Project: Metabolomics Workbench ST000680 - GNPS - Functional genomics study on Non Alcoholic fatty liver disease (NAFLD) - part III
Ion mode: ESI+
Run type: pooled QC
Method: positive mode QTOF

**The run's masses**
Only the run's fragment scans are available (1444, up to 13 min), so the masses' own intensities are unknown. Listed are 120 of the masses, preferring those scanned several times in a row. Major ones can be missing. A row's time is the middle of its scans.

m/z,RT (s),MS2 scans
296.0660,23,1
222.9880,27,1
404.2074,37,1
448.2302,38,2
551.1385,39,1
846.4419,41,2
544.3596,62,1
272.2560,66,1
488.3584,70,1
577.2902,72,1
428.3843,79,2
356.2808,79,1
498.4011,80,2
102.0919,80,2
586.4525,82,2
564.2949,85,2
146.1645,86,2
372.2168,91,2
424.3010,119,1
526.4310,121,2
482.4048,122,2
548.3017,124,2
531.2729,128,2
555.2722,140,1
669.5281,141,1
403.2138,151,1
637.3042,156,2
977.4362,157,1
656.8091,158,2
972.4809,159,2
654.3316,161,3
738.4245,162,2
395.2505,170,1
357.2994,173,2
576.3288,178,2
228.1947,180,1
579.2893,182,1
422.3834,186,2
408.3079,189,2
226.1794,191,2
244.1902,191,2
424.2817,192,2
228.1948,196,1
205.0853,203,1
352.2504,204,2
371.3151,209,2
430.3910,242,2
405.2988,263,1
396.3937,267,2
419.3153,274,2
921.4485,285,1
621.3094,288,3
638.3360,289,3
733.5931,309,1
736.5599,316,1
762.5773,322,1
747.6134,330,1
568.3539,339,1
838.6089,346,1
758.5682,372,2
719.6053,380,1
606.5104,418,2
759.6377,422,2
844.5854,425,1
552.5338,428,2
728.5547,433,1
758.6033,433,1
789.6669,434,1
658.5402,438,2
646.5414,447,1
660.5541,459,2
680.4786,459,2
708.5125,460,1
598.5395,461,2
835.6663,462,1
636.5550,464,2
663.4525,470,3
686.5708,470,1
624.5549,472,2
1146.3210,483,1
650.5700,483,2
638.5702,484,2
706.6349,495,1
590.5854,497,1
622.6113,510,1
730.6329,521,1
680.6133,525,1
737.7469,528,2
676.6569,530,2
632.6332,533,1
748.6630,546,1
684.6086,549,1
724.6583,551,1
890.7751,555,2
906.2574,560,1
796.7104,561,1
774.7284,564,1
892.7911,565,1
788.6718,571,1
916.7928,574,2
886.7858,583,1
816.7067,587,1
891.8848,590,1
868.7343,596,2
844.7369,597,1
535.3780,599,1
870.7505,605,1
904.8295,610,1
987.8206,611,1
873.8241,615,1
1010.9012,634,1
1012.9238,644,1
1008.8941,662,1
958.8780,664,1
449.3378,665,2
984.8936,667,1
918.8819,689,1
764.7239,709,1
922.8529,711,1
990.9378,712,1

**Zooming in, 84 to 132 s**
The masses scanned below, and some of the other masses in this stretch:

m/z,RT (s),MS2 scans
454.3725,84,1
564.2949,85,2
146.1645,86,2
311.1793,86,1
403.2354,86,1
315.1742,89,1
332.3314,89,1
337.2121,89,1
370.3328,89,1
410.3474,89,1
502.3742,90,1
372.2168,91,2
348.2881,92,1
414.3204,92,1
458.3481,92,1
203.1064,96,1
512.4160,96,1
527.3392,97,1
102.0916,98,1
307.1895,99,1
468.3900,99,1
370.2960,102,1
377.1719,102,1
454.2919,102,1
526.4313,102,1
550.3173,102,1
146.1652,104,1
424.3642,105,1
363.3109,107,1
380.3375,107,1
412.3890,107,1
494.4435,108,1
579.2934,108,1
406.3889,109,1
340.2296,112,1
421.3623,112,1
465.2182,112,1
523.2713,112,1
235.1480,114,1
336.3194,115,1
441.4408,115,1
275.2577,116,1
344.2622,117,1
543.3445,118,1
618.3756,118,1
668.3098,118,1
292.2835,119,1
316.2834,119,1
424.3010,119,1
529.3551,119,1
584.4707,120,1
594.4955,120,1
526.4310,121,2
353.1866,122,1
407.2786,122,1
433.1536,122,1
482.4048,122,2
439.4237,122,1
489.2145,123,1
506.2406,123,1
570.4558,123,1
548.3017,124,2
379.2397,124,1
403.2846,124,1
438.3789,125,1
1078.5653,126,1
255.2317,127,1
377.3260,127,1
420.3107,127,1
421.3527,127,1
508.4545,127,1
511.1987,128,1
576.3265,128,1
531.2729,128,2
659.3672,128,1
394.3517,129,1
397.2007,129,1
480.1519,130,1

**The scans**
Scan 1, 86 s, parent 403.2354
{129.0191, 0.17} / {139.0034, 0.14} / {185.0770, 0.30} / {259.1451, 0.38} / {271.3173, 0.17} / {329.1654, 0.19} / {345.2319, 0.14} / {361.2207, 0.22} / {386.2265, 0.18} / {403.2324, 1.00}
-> Ion formula probably C24H32N2NaO2+. A better scan would help confirm this.

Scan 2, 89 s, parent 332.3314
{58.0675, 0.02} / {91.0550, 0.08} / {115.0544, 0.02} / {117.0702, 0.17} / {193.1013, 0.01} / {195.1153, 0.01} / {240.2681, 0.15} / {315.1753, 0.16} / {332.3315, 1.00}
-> Benzyl-dimethyl-tetradecylammonium, CCCCCCCCCCCCCC[N+](C)(C)Cc1ccccc1 or a close isomer (C23H42N, [M]+). Class: Benzene and substituted derivatives.
Fragment ions: 91.0550 C7H7+; 117.0702 C9H9+; 240.2681 C16H34N+ (loss of C7H8); 332.3315 precursor

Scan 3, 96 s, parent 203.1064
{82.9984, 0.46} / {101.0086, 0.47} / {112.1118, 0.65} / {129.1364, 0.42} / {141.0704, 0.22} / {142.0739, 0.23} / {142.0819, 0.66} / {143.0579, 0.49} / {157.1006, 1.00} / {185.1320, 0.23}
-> Neutral losses: CH2O2 to 157.1006. Fragments with one fitting formula: 157.1006 C12H13+, 141.0704 C11H9+, 112.1118 C7H14N+. Formula: undetermined. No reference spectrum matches.

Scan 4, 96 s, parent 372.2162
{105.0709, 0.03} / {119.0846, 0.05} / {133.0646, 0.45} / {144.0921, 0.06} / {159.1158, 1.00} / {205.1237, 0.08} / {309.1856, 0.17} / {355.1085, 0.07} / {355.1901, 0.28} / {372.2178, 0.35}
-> Likely formula C22H26O4 ([M+NH4]+, ion C22H30NO4+).
Fragment ions: 119.0846 C9H11+; 133.0646 C9H9O+; 159.1158 C12H15+; 205.1237 C13H17O2+ (loss of C9H13NO2); 309.1856 C21H25O2+ (loss of CH5NO2); 355.1901 C22H27O4+ (loss of NH3); 372.2178 precursor

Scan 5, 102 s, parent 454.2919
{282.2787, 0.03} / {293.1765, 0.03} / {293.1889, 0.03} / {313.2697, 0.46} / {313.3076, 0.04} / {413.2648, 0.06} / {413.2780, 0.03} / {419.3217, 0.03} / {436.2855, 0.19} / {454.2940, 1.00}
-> Ion formula C21H45NO7P+; adduct and structure open. A better scan would help confirm this.

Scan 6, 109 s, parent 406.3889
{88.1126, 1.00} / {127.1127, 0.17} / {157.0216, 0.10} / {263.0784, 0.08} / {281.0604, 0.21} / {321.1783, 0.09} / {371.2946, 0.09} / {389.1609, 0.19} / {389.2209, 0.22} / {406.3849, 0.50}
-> Fragments with one fitting formula: 127.1127 C8H15O+, 88.1126 C5H14N+. Formula: undetermined. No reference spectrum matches.

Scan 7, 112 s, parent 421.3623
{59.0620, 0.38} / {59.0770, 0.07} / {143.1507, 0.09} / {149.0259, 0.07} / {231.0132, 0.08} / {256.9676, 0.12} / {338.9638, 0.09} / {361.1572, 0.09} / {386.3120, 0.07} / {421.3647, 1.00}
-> Ion formula probably C22H49N2O5+. This ion alone may not settle the call.

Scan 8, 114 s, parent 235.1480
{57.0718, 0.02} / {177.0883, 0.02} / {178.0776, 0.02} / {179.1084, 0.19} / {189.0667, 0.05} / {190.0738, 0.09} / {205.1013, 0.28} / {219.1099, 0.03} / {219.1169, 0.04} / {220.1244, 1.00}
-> Ion formula probably C18H19+.
Fragment ions: 205.1013 C16H13+ (loss of C2H6); 219.1169 C17H15+ (loss of CH4); 220.1244 C17H16+•

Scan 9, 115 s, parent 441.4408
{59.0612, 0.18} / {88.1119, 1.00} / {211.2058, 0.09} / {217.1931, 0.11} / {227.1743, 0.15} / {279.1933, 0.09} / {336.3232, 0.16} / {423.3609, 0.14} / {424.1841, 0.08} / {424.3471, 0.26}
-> Fragments with one fitting formula: 88.1119 C5H14N+, 59.0612 C2H7N2+. Candidate ion formulas, none certain: C27H57N2O2+, score 0.15. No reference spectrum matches.

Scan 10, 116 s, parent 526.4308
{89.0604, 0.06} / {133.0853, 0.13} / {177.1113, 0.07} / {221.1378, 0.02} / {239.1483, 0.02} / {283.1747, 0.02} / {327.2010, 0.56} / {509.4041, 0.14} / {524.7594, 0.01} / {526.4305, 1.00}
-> Likely formula C27H56O8 ([M+NH4]+, ion C27H60NO8+). Class: Organooxygen compounds.
Fragment ions: 283.1747 C12H27O7+; 327.2010 C14H31O8+ (loss of C13H29N); 509.4041 C27H57O8+ (loss of NH3); 526.4305 precursor

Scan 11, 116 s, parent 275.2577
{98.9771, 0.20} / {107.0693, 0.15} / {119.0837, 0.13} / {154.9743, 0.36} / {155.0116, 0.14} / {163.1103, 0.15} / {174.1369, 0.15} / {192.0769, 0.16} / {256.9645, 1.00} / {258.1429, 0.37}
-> Ion formula C16H35O3+; adduct and structure open. This ion alone may not settle the call.

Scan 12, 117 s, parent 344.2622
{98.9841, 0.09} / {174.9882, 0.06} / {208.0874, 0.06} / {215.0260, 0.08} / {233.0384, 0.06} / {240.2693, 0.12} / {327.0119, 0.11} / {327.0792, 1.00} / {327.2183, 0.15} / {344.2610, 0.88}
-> Ion formula probably C19H38NO2S+. Some main peaks are unassigned, so the spectrum may be mixed.

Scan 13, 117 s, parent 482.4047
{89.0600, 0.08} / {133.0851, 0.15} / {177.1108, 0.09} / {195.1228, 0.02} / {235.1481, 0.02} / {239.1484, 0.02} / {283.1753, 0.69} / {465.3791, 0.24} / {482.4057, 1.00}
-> Likely formula C25H52O7 ([M+NH4]+, ion C25H56NO7+). Class: Organooxygen compounds.
Fragment ions: 283.1753 C12H27O7+ (loss of C13H29N); 465.3791 C25H53O7+ (loss of NH3); 482.4057 precursor
Ranked candidates for C25H52O7 [M+NH4]+: CCCCCCCCCCCCCOCCOCCOCCOCCOCCOCCO (22%); CCCCCCCCCCCC(C)OCCOCCOCCOCCOCCOCCO (in silico) (10%); not listed (68%)

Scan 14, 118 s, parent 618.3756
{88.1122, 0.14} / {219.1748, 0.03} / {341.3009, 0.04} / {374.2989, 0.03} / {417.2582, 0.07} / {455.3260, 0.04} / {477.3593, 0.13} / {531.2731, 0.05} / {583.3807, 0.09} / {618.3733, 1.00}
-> Neutral losses: C2H8NO4P to 477.3593. Fragments with one fitting formula: 88.1122 C5H14N+. Formula: undetermined. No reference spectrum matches.

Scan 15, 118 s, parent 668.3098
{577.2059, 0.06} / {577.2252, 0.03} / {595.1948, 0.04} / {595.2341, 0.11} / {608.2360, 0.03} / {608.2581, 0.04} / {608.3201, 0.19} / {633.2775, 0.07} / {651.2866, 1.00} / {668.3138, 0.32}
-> Neutral losses: NH3 to 651.2866. Candidate ion formulas, none certain: C36H44F2N3O7+, score 0.11. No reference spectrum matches.

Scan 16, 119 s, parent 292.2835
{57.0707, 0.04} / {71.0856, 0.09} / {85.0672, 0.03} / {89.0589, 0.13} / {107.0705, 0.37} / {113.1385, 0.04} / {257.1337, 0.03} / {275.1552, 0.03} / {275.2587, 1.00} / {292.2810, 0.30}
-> Tentatively 2-(2-dodecoxyethoxy)ethanol, CCCCCCCCCCCCOCCOCCO or a related isomer (C16H34O3, [M+NH4]+). Class: Organooxygen compounds.
Fragment ions: 71.0856 C5H11+; 107.0705 C4H11O3+ (loss of C12H27N); 275.2587 C16H35O3+ (loss of NH3)

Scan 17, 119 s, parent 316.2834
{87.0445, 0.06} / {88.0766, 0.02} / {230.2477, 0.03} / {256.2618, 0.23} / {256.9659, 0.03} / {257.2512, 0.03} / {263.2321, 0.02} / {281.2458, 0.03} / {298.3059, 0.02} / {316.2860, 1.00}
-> Ion formula C18H38NO3+; adduct and structure open. A better scan would help confirm this.
Fragment ions: 87.0445 C4H7O2+; 88.0766 C4H10NO+; 230.2477 C14H32NO+ (loss of C4H6O2); 256.2618 C16H34NO+ (loss of C2H4O2); 281.2458 C18H33O2+ (loss of H2O + NH3); 316.2860 precursor

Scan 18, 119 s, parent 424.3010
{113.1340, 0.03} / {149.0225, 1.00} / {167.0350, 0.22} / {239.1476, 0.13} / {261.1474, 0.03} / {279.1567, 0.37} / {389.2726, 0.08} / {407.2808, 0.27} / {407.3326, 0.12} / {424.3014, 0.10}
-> Ion formula probably C24H42NO5+. This ion alone may not settle the call.
Fragment ions: 149.0225 C8H5O3+; 167.0350 C8H7O4+; 407.2808 C24H39O5+ (loss of NH3); 424.3014 precursor

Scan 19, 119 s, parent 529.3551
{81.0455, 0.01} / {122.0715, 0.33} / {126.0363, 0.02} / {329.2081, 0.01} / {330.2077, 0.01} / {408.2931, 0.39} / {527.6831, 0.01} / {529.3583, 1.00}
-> Likely formula C30H49N4O2S ([M]+, ion C30H49N4O2S+). Class: Diazines.
Fragment ions: 122.0715 C6H8N3+; 126.0363 C6H8NS+; 408.2931 C24H42NO2S+ (loss of C6H7N3); 529.3583 precursor
Ranked candidates for C30H49N4O2S [M]+: CCCCCCCCC=CCCCCCCCC(=O)OCCc1sc[n+](Cc2cnc(C)nc2N)c1C (in silico) (14%); not listed (86%)

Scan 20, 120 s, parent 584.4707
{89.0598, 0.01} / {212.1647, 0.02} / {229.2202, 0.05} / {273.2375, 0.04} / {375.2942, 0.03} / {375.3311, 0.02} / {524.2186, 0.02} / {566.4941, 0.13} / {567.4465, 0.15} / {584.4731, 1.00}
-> Ion formula probably C30H66NO9+. The call may need more than this one scan.

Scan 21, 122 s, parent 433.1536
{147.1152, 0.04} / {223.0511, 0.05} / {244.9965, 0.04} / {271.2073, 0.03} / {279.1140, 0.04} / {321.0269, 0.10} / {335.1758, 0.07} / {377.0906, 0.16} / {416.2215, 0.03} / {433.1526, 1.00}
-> Neutral losses: C4H8 to 377.0906, H3PO4 to 335.1758. Formula: undetermined. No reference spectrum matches.

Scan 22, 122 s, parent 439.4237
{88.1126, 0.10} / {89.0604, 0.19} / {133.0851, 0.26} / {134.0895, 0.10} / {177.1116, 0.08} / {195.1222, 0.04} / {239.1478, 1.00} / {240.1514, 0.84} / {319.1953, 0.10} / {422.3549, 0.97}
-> Fragments with one fitting formula: 89.0604 C4H9O2+, 88.1126 C5H14N+. Often a marker: 89.0604 (polyethylene glycol unit); isomers are possible. Formula: undetermined. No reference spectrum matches.

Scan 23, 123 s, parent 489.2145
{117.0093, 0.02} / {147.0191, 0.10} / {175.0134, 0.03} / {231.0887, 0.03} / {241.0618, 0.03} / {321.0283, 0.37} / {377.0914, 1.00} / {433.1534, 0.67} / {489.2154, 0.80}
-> Ion formula probably C23H39O7P2+. This ion alone may not settle the call.
Fragment ions: 321.0283 C11H15O7P2+ (loss of C12H24); 377.0914 C15H23O7P2+ (loss of C8H16); 433.1534 C19H31O7P2+ (loss of C4H8); 489.2154 precursor

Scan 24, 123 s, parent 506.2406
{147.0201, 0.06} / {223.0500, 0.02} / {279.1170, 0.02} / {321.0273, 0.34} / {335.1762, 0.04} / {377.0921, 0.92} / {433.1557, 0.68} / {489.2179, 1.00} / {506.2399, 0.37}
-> Likely formula C23H38O7P2 ([M+NH4]+, ion C23H42NO7P2+).
Fragment ions: 147.0201 C5H8O3P+; 321.0273 C11H15O7P2+ (loss of C12H27N); 377.0921 C15H23O7P2+ (loss of C8H19N); 433.1557 C19H31O7P2+ (loss of C4H11N); 489.2179 C23H39O7P2+ (loss of NH3); 506.2399 precursor
Ranked candidates for C23H38O7P2 [M+NH4]+: CC(C)(C)c1cc(C(C)(C)C)c(OP2OCC3(CO2)COP(=O)(O)OC3)c(C(C)(C)C)c1 (in silico) (18%); not listed (82%)

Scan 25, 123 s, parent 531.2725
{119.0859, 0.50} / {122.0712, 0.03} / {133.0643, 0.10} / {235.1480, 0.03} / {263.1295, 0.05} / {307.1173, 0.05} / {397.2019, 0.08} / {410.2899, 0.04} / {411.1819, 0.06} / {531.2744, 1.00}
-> Ion formula probably C33H39O6+. This ion alone may not settle the call.
Fragment ions: 119.0859 C9H11+; 133.0643 C9H9O+; 235.1480 C18H19+; 263.1295 C15H19O4+; 307.1173 C16H19O6+; 397.2019 C24H29O5+ (loss of C9H10O); 411.1819 C24H27O6+ (loss of C9H12); 531.2744 precursor

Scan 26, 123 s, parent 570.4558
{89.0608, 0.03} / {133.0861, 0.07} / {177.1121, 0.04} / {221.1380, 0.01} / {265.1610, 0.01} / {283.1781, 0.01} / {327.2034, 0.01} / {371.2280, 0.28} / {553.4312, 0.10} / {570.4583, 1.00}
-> Likely formula C29H60O9 ([M+NH4]+, ion C29H64NO9+).
Fragment ions: 89.0608 C4H9O2+; 133.0861 C6H13O3+; 177.1121 C8H17O4+; 221.1380 C10H21O5+; 327.2034 C14H31O8+; 371.2280 C16H35O9+ (loss of C13H29N); 553.4312 C29H61O9+ (loss of NH3); 570.4583 precursor
Ranked candidates for C29H60O9 [M+NH4]+: CCCCCCCCCCCC(C)OCCOCCOCCOCCOCCOCCOCCOCCO (23%); CCCCCCCCCCCCCOCCOCCOCCOCCOCCOCCOCCOCCO (6%); CCCCCCC(CCCCCC)OCCOCCOCCOCCOCCOCCOCCOCCO (in silico) (3%); not listed (68%)

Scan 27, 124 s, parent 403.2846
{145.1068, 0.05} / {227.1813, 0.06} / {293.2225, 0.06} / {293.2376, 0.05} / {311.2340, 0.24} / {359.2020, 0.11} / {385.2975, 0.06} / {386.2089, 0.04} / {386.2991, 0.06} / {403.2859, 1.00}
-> Ion formula probably C25H39O4+. A better scan would help confirm this.

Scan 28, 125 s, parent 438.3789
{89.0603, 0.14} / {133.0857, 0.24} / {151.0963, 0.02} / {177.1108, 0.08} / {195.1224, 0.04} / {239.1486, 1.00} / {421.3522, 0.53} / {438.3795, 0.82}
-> Likely formula C23H48O6 ([M+NH4]+, ion C23H52NO6+). Class: Organooxygen compounds.
Fragment ions: 239.1486 C10H23O6+ (loss of C13H29N); 421.3522 C23H49O6+ (loss of NH3); 438.3795 precursor
Ranked candidates for C23H48O6 [M+NH4]+: 2-[2-[2-[2-(2-tridecoxyethoxy)ethoxy]ethoxy]ethoxy]ethanol, CCCCCCCCCCCCCOCCOCCOCCOCCOCCO (20%); CCCCCCCCCCCC(C)OCCOCCOCCOCCOCCO (in silico) (8%); CC(C)CC(C)CCCC(C)CCOCCOCCOCCOCCOCCO (3%); not listed (69%)

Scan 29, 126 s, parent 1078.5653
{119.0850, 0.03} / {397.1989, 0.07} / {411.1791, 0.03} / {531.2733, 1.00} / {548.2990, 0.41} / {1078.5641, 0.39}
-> Ion formula probably C66H80NO12+. This ion alone may not settle the call. Some main peaks are unassigned, so the spectrum may be mixed.

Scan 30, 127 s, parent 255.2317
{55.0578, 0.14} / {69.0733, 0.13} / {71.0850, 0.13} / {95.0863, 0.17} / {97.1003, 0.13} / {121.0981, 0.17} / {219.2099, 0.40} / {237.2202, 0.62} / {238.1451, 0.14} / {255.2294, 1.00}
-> Neutral losses: 2 H2O to 219.2099. Candidate ion formulas, none certain: C16H31O2+, score 0.90. Assuming C16H31O2+: assigned ions: 237.2202 C16H29O+, 219.2099 C16H27+, 97.1003 C7H13+, 95.0863 C7H11+, 71.0850 C5H11+. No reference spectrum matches.

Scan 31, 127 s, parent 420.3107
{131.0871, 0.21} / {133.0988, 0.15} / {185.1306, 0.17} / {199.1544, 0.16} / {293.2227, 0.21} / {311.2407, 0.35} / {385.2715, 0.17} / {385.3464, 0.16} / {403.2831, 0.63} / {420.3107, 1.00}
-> Ion formula C25H42NO4+; adduct and structure open. Some main peaks are unassigned, so the spectrum may be mixed.

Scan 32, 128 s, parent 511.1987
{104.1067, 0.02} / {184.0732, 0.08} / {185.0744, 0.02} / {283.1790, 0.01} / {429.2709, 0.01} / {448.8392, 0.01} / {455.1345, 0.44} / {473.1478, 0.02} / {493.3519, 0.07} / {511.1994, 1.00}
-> Appears at about the same time as scan 24, and together they fit one molecule, C23H38O7P2, as [M+NH4]+ there and [M+Na]+ here. That would make the ion C23H38NaO7P2+.
Fragment ions: 455.1345 C19H30NaO7P2+ (loss of C4H8); 511.1994 precursor

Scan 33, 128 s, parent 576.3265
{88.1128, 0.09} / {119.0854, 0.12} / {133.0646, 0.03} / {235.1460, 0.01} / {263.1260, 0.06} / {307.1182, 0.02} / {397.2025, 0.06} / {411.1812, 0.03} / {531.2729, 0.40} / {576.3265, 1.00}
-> Neutral losses: C2H7N to 531.2729. Fragments with one fitting formula: 119.0854 C9H11+, 88.1128 C5H14N+. Formula: undetermined. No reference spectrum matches.

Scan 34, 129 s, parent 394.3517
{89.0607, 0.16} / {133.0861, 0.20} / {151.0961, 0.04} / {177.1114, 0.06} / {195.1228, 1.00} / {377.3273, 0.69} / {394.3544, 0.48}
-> Likely formula C21H44O5 ([M+NH4]+, ion C21H48NO5+). Class: Organooxygen compounds.
Fragment ions: 151.0961 C6H15O4+; 195.1228 C8H19O5+ (loss of C13H29N); 377.3273 C21H45O5+ (loss of NH3); 394.3544 precursor
Ranked candidates for C21H44O5 [M+NH4]+: 2-[2-[2-(2-tridecoxyethoxy)ethoxy]ethoxy]ethanol, CCCCCCCCCCCCCOCCOCCOCCOCCO (26%); 2-[2-[2-[2-(11-methyldodecoxy)ethoxy]ethoxy]ethoxy]ethanol, CC(C)CCCCCCCCCCOCCOCCOCCOCCO (3%); not listed (71%)

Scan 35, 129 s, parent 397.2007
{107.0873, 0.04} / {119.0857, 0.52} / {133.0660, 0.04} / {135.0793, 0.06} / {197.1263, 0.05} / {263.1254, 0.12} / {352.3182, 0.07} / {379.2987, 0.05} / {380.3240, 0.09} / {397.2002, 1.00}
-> Ion formula probably C24H29O5+. The call may need more than this one scan.
Fragment ions: 119.0857 C9H11+; 135.0793 C9H11O+; 397.2002 precursor

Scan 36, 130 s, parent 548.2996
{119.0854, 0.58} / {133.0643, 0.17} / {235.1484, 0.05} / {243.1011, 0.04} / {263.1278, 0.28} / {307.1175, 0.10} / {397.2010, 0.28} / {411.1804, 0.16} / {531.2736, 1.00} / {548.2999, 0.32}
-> Likely formula C33H38O6 ([M+NH4]+, ion C33H42NO6+).
Fragment ions: 119.0854 C9H11+; 133.0643 C9H9O+; 235.1484 C18H19+; 263.1278 C15H19O4+; 307.1175 C16H19O6+; 397.2010 C24H29O5+ (loss of C9H13NO); 411.1804 C24H27O6+ (loss of C9H15N); 531.2736 C33H39O6+ (loss of NH3); 548.2999 precursor

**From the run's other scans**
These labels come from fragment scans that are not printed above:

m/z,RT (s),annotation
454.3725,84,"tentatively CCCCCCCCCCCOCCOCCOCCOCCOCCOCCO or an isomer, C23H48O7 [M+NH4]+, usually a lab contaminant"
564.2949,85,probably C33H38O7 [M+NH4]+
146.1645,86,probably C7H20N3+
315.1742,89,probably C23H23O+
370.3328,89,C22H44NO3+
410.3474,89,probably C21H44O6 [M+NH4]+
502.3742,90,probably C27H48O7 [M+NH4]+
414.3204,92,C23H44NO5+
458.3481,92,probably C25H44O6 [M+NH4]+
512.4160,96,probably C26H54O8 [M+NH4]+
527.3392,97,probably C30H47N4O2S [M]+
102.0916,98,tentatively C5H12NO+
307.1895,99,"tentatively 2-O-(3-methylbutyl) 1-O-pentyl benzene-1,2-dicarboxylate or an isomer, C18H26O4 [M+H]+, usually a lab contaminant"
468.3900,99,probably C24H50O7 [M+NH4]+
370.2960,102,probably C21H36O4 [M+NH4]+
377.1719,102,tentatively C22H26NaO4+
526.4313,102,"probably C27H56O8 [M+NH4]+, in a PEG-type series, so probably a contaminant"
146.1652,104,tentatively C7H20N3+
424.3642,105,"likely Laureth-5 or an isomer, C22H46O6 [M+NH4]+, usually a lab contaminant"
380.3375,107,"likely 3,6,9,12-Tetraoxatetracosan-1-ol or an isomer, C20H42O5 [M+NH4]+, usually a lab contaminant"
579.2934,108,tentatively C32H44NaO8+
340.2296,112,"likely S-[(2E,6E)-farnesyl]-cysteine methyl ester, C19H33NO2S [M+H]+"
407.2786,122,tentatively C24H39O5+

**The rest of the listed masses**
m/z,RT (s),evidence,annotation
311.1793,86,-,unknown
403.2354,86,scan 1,tentatively C24H32N2NaO2+
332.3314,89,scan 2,"Benzyl-dimethyl-tetradecylammonium or an isomer, C23H42N [M]+, usually a lab contaminant"
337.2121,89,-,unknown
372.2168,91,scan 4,probably C22H26O4 [M+NH4]+
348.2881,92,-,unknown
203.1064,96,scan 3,unknown
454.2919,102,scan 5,probably C21H45NO7P+
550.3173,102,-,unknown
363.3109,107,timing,"probably [M+H]+ of the molecule that gives 380.3375 (likely 3,6,9,12-Tetraoxatetracosan-1-ol or an isomer), usually a lab contaminant"
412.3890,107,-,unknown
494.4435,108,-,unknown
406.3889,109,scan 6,unknown
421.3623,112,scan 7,tentatively C22H49N2O5+
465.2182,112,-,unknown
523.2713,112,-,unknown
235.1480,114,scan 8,tentatively C18H19+
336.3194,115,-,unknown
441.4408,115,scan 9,unknown
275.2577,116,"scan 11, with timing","probably [M+H]+ of the molecule that gives 292.2835 (tentatively 2-(2-dodecoxyethoxy)ethanol or an isomer), usually a lab contaminant"
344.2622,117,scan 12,tentatively C19H38NO2S+ (the spectrum may be mixed)
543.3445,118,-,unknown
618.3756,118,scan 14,unknown
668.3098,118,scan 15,unknown
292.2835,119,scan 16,"tentatively 2-(2-dodecoxyethoxy)ethanol or an isomer, C16H34O3 [M+NH4]+, usually a lab contaminant"
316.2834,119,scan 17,probably C18H38NO3+
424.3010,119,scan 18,tentatively C24H42NO5+
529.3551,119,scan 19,probably C30H49N4O2S [M]+
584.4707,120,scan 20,tentatively C30H66NO9+
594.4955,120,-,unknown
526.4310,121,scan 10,"probably C27H56O8 [M+NH4]+, in a PEG-type series, so probably a contaminant"
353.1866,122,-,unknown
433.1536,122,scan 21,unknown
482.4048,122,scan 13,"probably C25H52O7 [M+NH4]+, in a PEG-type series, so probably a contaminant"
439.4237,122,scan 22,unknown
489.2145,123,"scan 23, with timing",probably [M+H]+ of the molecule that gives 506.2406 (C23H38O7P2)
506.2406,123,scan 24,probably C23H38O7P2 [M+NH4]+
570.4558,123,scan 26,"probably C29H60O9 [M+NH4]+, in a PEG-type series, so probably a contaminant"
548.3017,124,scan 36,probably C33H38O6 [M+NH4]+
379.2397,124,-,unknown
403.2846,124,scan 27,tentatively C25H39O4+
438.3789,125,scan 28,"probably C23H48O6 [M+NH4]+, in a PEG-type series, so probably a contaminant"
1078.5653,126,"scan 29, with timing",probably [2M+NH4]+ of the molecule that gives 548.3017 (C33H38O6)
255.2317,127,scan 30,unknown
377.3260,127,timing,"probably [M+H]+ of the molecule that gives 394.3517 (C21H44O5), in a PEG-type series, so probably a contaminant"
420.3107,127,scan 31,probably C25H42NO4+ (the spectrum may be mixed)
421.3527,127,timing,"probably [M+H]+ of the molecule that gives 438.3789 (C23H48O6), in a PEG-type series, so probably a contaminant"
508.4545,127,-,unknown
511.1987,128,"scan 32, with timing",probably [M+Na]+ of the molecule that gives 506.2406 (C23H38O7P2)
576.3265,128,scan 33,unknown
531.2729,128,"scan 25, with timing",probably [M+H]+ of the molecule that gives 548.3017 (C33H38O6)
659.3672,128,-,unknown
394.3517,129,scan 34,"probably C21H44O5 [M+NH4]+, in a PEG-type series, so probably a contaminant"
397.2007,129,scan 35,tentatively C24H29O5+
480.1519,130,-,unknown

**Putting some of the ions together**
- At 107 s, 2 masses probably come from one molecule, likely 3,6,9,12-Tetraoxatetracosan-1-ol or an isomer (C20H42O5), usually a lab contaminant: 380.3375 [M+NH4]+ and 363.3109 [M+H]+.
- At 119 s, 2 masses probably come from one molecule, tentatively 2-(2-dodecoxyethoxy)ethanol or an isomer (C16H34O3), usually a lab contaminant: 292.2835 [M+NH4]+ and 275.2577 [M+H]+.
- At 123 s, 3 masses probably come from one molecule, C23H38O7P2: 506.2406 [M+NH4]+, 489.2145 [M+H]+ and 511.1987 [M+Na]+.
- At 124 s, 3 masses probably come from one molecule, C33H38O6: 548.3017 [M+NH4]+, 531.2729 [M+H]+ and 1078.5653 [2M+NH4]+.
- At 125 s, 2 masses probably come from one molecule, C23H48O6, in a PEG-type series, so probably a contaminant: 438.3789 [M+NH4]+ and 421.3527 [M+H]+.
- At 129 s, 2 masses probably come from one molecule, C21H44O5, in a PEG-type series, so probably a contaminant: 394.3517 [M+NH4]+ and 377.3260 [M+H]+.